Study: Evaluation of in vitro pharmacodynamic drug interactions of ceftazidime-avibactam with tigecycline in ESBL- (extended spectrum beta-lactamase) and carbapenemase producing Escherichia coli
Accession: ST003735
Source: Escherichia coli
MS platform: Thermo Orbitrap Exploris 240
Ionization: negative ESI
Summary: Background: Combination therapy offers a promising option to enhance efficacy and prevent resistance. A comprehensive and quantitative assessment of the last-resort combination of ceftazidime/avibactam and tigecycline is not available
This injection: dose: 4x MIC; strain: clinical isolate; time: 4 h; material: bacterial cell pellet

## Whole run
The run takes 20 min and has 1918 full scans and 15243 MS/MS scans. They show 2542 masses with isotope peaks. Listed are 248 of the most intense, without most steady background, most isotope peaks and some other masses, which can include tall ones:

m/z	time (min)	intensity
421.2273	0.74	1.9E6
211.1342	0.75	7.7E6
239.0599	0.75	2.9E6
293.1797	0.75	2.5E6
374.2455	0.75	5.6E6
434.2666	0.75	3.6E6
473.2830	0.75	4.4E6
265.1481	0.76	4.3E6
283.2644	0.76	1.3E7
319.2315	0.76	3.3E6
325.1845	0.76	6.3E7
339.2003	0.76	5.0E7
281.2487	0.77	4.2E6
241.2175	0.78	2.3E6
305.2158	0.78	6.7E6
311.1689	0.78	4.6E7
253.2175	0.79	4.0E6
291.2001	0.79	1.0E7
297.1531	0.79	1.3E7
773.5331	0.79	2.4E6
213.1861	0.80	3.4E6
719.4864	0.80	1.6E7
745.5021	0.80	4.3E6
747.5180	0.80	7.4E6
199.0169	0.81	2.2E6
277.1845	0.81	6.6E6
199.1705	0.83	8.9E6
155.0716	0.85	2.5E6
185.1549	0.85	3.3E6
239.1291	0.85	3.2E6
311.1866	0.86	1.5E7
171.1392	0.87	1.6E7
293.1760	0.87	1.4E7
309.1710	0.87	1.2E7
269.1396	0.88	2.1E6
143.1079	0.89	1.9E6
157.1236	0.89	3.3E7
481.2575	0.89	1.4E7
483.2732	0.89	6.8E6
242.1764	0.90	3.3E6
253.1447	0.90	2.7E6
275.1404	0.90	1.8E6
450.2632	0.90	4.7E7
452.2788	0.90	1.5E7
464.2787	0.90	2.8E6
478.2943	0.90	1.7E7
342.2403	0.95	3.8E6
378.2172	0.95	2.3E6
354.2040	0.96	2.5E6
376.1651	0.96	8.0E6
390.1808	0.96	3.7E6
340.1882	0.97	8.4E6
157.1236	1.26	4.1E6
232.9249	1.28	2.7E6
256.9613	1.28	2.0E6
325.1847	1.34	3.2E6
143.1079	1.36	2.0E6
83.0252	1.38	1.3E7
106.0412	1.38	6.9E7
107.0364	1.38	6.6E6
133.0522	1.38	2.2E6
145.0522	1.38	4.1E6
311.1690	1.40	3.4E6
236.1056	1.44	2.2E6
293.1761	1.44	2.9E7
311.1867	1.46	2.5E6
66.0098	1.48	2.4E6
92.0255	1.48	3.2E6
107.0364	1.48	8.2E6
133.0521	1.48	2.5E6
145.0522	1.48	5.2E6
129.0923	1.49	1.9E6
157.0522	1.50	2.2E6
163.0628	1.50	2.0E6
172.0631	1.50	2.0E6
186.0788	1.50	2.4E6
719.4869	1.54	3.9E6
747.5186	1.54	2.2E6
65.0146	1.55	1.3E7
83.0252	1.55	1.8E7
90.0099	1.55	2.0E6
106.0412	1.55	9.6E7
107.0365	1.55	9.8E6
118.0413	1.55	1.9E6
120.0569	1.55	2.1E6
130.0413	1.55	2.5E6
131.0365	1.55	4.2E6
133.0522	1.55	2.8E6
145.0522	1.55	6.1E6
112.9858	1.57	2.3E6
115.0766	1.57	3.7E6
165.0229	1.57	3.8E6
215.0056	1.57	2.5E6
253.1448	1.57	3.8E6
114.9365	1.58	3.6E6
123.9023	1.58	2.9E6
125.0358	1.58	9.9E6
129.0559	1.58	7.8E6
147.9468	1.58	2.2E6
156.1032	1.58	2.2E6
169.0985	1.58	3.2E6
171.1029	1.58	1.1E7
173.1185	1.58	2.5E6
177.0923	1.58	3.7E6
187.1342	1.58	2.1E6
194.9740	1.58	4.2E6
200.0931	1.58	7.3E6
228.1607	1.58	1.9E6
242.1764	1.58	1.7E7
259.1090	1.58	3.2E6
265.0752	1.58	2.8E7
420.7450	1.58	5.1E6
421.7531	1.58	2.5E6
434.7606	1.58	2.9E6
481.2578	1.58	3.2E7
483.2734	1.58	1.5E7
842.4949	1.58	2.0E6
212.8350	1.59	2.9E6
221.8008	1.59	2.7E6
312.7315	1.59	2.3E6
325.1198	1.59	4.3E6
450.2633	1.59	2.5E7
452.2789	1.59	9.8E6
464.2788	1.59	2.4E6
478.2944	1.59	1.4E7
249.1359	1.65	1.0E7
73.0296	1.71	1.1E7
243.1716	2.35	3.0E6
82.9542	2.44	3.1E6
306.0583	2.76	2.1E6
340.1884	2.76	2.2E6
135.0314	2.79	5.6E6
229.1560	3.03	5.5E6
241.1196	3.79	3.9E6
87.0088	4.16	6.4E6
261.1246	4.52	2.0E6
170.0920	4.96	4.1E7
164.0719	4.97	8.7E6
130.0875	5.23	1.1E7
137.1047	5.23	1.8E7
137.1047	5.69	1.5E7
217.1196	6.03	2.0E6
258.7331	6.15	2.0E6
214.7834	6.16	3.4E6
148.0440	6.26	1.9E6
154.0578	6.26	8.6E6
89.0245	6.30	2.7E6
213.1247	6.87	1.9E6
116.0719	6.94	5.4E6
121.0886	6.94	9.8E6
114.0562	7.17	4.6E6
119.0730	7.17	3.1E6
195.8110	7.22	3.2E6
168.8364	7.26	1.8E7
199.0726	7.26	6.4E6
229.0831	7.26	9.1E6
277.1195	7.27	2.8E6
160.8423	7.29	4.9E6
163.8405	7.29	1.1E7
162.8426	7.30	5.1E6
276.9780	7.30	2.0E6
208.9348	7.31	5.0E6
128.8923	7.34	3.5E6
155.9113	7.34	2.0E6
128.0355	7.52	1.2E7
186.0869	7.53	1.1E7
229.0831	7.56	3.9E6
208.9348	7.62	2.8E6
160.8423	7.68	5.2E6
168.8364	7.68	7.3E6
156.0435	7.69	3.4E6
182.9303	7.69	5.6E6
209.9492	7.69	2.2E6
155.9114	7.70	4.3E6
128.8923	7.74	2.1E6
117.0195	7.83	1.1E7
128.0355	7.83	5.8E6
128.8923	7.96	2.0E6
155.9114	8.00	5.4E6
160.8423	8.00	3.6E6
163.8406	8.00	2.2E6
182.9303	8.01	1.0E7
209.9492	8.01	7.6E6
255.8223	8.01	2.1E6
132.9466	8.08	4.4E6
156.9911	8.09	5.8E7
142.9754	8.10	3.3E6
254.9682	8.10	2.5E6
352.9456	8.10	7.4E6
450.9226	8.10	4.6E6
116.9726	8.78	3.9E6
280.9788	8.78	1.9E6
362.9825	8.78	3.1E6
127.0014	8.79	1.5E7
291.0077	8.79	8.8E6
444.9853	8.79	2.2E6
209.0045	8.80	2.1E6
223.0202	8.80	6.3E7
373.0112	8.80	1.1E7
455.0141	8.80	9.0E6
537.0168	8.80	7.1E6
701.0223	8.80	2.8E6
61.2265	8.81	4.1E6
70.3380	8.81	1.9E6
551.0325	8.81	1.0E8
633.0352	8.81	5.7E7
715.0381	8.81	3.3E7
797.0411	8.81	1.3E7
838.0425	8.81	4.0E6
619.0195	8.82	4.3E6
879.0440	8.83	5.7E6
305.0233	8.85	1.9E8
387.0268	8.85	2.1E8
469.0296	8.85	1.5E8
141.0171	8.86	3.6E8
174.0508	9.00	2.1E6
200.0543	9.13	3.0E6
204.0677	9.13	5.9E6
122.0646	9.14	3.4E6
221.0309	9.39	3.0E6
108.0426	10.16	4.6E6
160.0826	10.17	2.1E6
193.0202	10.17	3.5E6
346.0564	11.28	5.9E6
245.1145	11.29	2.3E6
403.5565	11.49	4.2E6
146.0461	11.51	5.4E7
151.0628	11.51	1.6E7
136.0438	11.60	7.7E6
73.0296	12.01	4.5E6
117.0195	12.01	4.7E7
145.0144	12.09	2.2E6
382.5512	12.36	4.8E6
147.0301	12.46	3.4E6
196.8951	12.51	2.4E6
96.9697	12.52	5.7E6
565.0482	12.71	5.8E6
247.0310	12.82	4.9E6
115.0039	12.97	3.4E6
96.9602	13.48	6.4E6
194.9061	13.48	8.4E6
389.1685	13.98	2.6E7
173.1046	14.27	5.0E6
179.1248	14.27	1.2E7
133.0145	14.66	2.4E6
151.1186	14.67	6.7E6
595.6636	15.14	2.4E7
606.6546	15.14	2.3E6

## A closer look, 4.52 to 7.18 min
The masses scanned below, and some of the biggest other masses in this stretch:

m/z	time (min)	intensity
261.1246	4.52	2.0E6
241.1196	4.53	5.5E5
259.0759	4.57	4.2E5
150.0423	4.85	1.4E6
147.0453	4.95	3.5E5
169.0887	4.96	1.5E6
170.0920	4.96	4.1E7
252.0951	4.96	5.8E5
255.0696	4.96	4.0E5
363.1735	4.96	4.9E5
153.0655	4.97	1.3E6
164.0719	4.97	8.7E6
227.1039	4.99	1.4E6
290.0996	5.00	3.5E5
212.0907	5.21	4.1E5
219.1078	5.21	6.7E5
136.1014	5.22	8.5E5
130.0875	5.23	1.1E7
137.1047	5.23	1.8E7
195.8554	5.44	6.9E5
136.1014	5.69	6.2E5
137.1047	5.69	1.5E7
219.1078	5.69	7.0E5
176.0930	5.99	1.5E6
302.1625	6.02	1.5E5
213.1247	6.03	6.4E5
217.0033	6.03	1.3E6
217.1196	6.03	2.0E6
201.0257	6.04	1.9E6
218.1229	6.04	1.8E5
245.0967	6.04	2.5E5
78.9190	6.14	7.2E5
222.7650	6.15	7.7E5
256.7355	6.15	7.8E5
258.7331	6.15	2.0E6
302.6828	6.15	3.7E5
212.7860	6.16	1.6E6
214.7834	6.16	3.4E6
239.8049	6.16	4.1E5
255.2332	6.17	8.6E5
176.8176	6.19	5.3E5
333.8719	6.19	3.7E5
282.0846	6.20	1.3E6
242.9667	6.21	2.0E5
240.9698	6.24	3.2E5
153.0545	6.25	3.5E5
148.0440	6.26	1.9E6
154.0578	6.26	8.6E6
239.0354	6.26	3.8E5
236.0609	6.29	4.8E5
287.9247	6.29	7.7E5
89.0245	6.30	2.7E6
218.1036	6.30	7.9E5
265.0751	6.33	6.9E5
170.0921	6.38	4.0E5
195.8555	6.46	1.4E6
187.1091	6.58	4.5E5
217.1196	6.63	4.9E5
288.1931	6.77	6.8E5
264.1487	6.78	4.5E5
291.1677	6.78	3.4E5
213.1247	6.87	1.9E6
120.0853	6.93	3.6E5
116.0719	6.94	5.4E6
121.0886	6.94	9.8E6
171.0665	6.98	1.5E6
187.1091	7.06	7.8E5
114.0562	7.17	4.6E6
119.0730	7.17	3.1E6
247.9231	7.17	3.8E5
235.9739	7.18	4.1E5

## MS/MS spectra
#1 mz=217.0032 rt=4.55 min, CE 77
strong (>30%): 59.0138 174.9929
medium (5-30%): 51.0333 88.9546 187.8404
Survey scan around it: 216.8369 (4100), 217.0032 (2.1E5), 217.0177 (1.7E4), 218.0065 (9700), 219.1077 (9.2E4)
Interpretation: Losses from the precursor: C2H2O to 174.9929. Candidate ion formulas, none certain: C4H11O6P2-, score 0.15.

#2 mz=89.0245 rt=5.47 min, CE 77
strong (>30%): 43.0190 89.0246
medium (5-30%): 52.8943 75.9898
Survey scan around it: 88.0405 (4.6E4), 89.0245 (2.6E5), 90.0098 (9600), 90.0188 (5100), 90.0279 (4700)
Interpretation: Composition C3H5O3-; not identified further.
Annotated peaks:
- 89.0246 C3H5O3- (precursor)
- 43.0190 C2H3O- (CH2O2 lost)

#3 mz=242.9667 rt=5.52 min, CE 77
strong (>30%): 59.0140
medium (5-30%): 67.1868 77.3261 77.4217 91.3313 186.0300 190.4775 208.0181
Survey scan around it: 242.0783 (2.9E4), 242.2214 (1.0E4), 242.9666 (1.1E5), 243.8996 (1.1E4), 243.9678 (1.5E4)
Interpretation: Tentative composition C9H8BrO3-. A better scan would help confirm this.
Annotated peaks:
- 59.0140 C2H3O2- (C7H5BrO lost)
Structure candidates for C9H9BrO3 [M-H]-, most likely first:
- (3-bromo-4-hydroxyphenyl)methyl acetate, CC(=O)OCc1ccc(O)c(Br)c1, p=14%
- something else, p=86%

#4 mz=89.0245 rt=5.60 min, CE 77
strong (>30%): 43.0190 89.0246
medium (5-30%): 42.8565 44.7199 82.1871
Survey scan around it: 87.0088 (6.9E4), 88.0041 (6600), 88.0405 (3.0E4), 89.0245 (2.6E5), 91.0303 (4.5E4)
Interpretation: Composition C3H5O3-; not identified further. A better scan would help confirm this.
Annotated peaks:
- 89.0246 C3H5O3- (precursor)
- 43.0190 C2H3O- (CH2O2 lost)

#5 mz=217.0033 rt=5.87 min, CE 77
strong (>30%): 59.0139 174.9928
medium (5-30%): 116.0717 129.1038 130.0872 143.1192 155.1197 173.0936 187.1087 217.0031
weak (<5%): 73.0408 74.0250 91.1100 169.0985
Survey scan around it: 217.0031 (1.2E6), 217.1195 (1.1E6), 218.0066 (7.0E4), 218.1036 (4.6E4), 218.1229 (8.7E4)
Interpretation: Losses from the precursor: C2H2O to 174.9928.

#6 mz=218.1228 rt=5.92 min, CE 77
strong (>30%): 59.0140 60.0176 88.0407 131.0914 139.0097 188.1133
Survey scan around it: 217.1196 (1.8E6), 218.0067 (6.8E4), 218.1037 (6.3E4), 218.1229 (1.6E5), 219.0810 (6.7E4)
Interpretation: Composition C9H17N2O4-; not identified further. What was isolated is the M+1 isotope of that ion.

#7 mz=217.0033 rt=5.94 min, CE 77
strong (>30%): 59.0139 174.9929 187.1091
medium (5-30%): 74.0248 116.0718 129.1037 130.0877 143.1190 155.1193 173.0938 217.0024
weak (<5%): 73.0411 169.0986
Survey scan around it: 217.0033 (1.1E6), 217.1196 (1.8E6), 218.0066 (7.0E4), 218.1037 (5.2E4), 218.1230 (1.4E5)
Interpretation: Tentative composition C4H9O8S-. Another ion of the same compound would help confirm this. The spectrum may be mixed.

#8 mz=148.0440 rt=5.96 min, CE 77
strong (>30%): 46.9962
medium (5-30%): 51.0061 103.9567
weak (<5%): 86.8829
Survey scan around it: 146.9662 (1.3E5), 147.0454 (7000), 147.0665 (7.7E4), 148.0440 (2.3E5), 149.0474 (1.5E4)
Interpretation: Tentatively Methionine, CSCCC(N)C(=O)O (C5H11NO2S, [M-H]-).
Annotated peaks:
- 46.9962 CH3S- (C4H7NO2 lost)
Structure candidates for C5H11NO2S [M-H]-, most likely first:
- Methionine, CSCCC(N)C(=O)O, p=65%
- something else, p=35%

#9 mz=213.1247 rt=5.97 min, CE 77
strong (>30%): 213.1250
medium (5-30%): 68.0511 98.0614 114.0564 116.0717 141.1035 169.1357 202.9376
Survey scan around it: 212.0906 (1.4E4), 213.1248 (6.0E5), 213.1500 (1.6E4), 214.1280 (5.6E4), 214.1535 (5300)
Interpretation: Composition C10H17N2O3-; not identified further. Class: Carboxylic acids and derivatives.
Annotated peaks:
- 213.1250 C10H17N2O3- (precursor)
- 169.1357 C9H17N2O- (CO2 lost)
- 141.1035 C7H13N2O- (C3H4O2 lost)
- 116.0717 C5H10NO2- (C5H7NO lost)
- 114.0564 C5H8NO2- (C5H9NO lost)
- 98.0614 C5H8NO- (C5H9NO2 lost)
- 68.0511 C4H6N- (C6H11NO3 lost)

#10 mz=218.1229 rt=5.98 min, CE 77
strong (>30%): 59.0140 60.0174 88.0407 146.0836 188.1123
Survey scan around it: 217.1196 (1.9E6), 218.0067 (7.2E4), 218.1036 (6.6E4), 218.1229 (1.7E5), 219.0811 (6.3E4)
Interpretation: Composition C9H17N2O4-; not identified further. What was isolated is the M+1 isotope of that ion.

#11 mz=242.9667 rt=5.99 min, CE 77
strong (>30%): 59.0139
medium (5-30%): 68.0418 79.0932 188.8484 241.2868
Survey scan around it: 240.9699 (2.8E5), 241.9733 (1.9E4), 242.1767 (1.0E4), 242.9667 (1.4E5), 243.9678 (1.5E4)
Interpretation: Likely formula C9H9BrO3 ([M-H]-, ion C9H8BrO3-). A better scan would help confirm this.
Annotated peaks:
- 59.0139 C2H3O2- (C7H5BrO lost)
Structure candidates for C9H9BrO3 [M-H]-, most likely first:
- (3-bromo-4-hydroxyphenyl)methyl acetate, CC(=O)OCc1ccc(O)c(Br)c1, p=15%
- (3-bromo-2-hydroxyphenyl)methyl acetate, CC(=O)OCc1cccc(Br)c1O, p=3%
- something else, p=82%

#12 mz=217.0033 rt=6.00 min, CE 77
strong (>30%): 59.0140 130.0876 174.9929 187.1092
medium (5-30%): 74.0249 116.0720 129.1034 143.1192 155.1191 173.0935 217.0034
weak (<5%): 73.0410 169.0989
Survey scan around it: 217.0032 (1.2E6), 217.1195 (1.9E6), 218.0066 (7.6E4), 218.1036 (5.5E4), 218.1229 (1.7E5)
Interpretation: Losses from the precursor: C2H2O to 174.9929. The spectrum may be mixed.

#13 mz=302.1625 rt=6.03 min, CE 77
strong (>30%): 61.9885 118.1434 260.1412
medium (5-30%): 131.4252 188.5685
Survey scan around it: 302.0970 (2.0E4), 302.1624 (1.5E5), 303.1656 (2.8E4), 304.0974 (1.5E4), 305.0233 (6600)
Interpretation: Tentative composition C15H20N5O2-. Much of the strong signal is not assigned to this ion.

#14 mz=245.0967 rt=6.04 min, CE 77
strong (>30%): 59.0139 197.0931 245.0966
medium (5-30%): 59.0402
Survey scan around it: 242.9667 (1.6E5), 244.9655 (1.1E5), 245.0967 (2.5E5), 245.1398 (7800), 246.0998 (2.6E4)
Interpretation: Tentative composition C10H17N2O3S-.
Annotated peaks:
- 245.0966 C10H17N2O3S- (precursor)
- 197.0931 C9H13N2O3- (CH4S lost)
- 59.0139 C2H3O2- (C8H14N2OS lost)

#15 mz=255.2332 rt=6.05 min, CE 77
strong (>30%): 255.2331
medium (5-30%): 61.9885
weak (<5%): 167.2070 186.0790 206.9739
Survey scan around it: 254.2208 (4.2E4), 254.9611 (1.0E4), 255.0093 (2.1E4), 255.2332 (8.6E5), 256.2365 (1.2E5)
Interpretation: Composition C16H31O2-; not identified further.

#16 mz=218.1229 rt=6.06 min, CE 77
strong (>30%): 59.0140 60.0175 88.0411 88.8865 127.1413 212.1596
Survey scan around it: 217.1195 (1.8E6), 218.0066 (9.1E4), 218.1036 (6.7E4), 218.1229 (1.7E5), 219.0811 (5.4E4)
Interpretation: Composition C9H17N2O4-; not identified further. What was isolated is the M+1 isotope of that ion. The spectrum may be mixed.

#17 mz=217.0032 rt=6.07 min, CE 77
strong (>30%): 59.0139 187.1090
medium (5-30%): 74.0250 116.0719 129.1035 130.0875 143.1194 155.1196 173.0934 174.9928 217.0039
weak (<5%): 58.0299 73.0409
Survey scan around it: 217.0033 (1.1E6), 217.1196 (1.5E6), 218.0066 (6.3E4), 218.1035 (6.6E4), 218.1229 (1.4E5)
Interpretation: Tentative composition C4H9O8S-. Another ion of the same compound would help confirm this. The spectrum may be mixed.
Annotated peaks:
- 217.0039 C4H9O8S- (precursor)
- 174.9928 C2H7O7S- (C2H2O lost)
- 59.0139 C2H3O2- (C2H6O6S lost)

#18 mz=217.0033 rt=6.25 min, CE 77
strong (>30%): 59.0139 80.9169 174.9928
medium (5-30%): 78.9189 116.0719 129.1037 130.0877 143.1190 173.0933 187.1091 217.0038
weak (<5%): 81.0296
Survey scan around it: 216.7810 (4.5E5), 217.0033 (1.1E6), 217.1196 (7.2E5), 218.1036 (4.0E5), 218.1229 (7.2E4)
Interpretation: Losses from the precursor: C2H2O to 174.9928. The spectrum may be mixed.

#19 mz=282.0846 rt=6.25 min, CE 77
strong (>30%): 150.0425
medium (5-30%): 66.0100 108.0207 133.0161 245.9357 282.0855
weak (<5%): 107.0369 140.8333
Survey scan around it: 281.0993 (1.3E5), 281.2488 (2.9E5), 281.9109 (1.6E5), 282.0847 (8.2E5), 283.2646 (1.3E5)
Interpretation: [M-H]- of C10H13N5O5, probably Guanosine, Nc1nc2c(ncn2C2OC(CO)C(O)C2O)c(=O)[nH]1. Class: Purine nucleosides.
Annotated peaks:
- 282.0855 C10H12N5O5- (precursor)
- 150.0425 C5H4N5O- from *n1cnc2c(=O)[nH]c(N)nc21
- 108.0207 C4H2N3O- (C6H10N2O4 lost)
Structure candidates for C10H13N5O5 [M-H]-, most likely first:
- Guanosine, Nc1nc2c(ncn2C2OC(CO)C(O)C2O)c(=O)[nH]1, p=83%
- something else, p=17%

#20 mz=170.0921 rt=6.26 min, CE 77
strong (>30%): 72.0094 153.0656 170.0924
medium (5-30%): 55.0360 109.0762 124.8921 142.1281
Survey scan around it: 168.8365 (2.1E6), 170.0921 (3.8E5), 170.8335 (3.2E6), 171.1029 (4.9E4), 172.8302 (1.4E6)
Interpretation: Losses from the precursor: NH3 to 153.0656.

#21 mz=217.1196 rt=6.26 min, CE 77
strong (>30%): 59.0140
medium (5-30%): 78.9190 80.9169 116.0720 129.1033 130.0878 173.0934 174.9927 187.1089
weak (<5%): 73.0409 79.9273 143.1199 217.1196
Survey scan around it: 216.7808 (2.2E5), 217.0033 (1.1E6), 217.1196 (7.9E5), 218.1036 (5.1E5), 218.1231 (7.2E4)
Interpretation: Likely formula C9H18N2O4 ([M-H]-, ion C9H17N2O4-). The spectrum may be mixed.
Annotated peaks:
- 217.1196 C9H17N2O4- (precursor)
- 187.1089 C8H15N2O3- (CH2O lost)
- 173.0934 C7H13N2O3- (C2H4O lost)
- 143.1199 C7H15N2O- (C2H2O3 lost)
- 130.0878 C6H12NO2- (C3H5NO2 lost)
- 129.1033 C6H13N2O- (C3H4O3 lost)
- 116.0720 C5H10NO2- (C4H7NO2 lost)
- 73.0409 C2H5N2O- (C7H12O3 lost)
- 59.0140 C2H3O2- (C7H14N2O2 lost)

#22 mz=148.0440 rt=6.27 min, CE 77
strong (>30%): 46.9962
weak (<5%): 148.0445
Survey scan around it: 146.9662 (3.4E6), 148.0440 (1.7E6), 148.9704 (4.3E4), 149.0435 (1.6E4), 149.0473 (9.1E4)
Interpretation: [M-H]- of C5H11NO2S: Methionine, CSCCC(N)C(=O)O. Class: Carboxylic acids and derivatives.
Annotated peaks:
- 148.0445 C5H10NO2S- (precursor)
- 46.9962 CH3S- (C4H7NO2 lost)
Structure candidates for C5H11NO2S [M-H]-, most likely first:
- Methionine, CSCCC(N)C(=O)O, p=90%
- something else, p=10%

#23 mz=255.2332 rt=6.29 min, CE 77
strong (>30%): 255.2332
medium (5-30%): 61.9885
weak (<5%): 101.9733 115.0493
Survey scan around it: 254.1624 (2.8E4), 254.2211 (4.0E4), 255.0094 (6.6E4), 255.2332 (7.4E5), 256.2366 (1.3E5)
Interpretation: Composition C16H31O2-; not identified further.

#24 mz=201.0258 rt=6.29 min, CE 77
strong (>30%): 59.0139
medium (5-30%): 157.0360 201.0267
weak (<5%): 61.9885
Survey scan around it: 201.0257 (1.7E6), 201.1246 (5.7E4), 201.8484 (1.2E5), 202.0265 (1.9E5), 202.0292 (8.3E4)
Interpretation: Candidate ion formulas, none certain: C5H13O4S2-, score 0.11.

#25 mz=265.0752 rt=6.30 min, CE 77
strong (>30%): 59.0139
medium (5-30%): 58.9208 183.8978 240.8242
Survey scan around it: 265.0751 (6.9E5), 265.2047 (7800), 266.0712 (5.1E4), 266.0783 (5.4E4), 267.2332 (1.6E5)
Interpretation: Tentative composition C10H17O6S-. A better scan would help confirm this.
Annotated peaks:
- 59.0139 C2H3O2-

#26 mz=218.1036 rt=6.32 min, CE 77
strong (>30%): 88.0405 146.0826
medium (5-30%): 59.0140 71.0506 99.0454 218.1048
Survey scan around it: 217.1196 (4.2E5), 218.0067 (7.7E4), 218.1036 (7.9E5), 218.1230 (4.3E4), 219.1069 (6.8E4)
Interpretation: Putatively pantothenic acid (C9H17NO5, [M-H]-): CC(C)(CO)C(O)C(=O)NCCC(=O)O.
Annotated peaks:
- 218.1048 C9H16NO5- (precursor)
- 146.0826 C6H12NO3- from *NC(=O)C(O)C(C)(C)CO
- 99.0454 C5H7O2- (C4H9NO3 lost)
- 88.0405 C3H6NO2- (C6H10O3 lost)
- 71.0506 C4H7O- from *C(C)(C)CO
- 59.0140 C2H3O2- acetate or sugar cross-ring ion

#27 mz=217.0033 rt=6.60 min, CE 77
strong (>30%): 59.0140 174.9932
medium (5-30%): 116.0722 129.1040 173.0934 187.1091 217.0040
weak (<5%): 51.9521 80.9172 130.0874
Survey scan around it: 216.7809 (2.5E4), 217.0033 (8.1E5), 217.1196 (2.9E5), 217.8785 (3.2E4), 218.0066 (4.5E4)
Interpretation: Losses from the precursor: C2H2O to 174.9932. Candidate ion formulas, none certain: C4H11O6P2-, score 0.09.

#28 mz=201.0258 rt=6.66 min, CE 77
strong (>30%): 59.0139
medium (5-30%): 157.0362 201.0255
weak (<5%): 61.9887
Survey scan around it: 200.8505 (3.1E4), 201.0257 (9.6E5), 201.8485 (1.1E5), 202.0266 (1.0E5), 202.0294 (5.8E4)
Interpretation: Candidate ion formulas, none certain: C5H13O4S2-, score 0.09.

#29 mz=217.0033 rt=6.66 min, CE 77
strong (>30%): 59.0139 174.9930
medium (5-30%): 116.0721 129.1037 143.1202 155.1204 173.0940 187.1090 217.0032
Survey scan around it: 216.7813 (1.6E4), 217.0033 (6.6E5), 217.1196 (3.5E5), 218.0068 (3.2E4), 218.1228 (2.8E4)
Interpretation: Losses from the precursor: C2H2O to 174.9930. Candidate ion formulas, none certain: C4H11O6P2-, score 0.14.

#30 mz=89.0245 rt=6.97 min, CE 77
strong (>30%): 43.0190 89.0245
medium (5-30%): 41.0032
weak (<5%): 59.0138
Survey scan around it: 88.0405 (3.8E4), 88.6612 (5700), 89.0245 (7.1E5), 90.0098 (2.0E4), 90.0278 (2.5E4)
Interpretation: Composition C3H5O3-; not identified further.
Annotated peaks:
- 89.0245 C3H5O3- (precursor)
- 59.0138 C2H3O2- (CH2O lost)
- 43.0190 C2H3O- (CH2O2 lost)
- 41.0032 C2HO- (CH4O2 lost)

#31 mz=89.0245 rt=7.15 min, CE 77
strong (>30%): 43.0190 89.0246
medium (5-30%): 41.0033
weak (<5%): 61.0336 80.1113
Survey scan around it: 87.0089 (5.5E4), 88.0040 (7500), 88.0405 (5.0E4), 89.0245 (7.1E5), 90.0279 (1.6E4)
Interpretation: Composition C3H5O3-; not identified further.
Annotated peaks:
- 89.0246 C3H5O3- (precursor)
- 43.0190 C2H3O- (CH2O2 lost)
- 41.0033 C2HO- (CH4O2 lost)

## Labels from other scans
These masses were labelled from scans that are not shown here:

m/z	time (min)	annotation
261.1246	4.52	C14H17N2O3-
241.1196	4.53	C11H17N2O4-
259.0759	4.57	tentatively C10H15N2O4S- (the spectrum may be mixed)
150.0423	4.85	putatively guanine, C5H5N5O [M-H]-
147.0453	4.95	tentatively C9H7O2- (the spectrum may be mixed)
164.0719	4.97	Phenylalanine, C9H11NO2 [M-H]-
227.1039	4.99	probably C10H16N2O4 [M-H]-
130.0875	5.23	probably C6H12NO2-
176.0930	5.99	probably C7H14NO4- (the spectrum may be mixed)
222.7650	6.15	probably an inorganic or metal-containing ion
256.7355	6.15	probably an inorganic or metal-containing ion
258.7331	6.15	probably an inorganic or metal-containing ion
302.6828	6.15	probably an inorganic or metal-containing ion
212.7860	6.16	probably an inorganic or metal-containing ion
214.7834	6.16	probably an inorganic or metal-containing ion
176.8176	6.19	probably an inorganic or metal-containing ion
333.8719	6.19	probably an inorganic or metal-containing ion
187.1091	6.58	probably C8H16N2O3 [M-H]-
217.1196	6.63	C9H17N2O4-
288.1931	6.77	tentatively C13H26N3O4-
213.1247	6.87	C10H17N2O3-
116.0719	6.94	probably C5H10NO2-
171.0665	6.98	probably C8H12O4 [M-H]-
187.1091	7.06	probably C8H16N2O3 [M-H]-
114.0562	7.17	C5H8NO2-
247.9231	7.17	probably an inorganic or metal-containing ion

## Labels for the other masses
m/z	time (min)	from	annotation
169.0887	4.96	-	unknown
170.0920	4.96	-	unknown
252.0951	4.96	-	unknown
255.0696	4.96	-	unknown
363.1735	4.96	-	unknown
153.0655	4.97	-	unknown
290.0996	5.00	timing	probably [M+NO3]- of the molecule that gives 227.1039 (C10H16N2O4)
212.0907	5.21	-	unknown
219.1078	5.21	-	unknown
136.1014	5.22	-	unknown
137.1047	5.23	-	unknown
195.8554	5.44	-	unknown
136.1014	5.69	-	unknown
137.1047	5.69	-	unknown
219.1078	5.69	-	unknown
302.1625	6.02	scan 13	tentatively C15H20N5O2- (the spectrum may be mixed)
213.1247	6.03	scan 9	C10H17N2O3-
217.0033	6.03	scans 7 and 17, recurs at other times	tentatively C4H9O8S- (the spectrum may be mixed) (perhaps background, or a peak's tail)
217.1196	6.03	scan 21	probably C9H18N2O4 [M-H]- (the spectrum may be mixed)
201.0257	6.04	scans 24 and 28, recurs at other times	unknown (perhaps background, or a peak's tail)
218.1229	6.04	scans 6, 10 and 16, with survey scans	probably an isotope peak of 217.1196
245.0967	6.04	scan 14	tentatively C10H17N2O3S-
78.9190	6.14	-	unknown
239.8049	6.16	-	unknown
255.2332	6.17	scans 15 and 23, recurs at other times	probably C16H31O2- (perhaps background, or a peak's tail)
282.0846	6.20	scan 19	likely Guanosine, C10H13N5O5 [M-H]-
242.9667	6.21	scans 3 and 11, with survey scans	probably an isotope peak of 240.9698, and not the ion that its scan alone suggests
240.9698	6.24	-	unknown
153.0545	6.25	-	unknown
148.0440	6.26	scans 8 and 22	Methionine, C5H11NO2S [M-H]-
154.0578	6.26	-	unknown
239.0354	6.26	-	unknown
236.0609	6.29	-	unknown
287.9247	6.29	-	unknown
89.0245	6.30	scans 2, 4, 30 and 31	C3H5O3-
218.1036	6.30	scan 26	putatively pantothenic acid, C9H17NO5 [M-H]-
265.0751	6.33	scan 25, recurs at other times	tentatively C10H17O6S- (perhaps background, or a peak's tail)
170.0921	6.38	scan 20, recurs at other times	unknown (perhaps background, or a peak's tail)
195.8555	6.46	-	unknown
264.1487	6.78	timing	probably [M+Cl]- of the molecule that gives 288.1931 (tentatively C11H23N3O2)
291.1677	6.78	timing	probably [M+NO3]- of the molecule that gives 288.1931 (tentatively C11H23N3O2)
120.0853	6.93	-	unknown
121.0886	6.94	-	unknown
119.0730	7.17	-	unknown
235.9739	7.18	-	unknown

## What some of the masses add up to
- At 4.99 min, 2 masses probably come from one molecule, C10H16N2O4: 227.1039 [M-H]- and 290.0996 [M+NO3]-.
- At 6.77 min, 3 masses probably come from one molecule, C11H23N3O2: 288.1931 [M+CH3COO]-, 264.1487 [M+Cl]- and 291.1677 [M+NO3]-.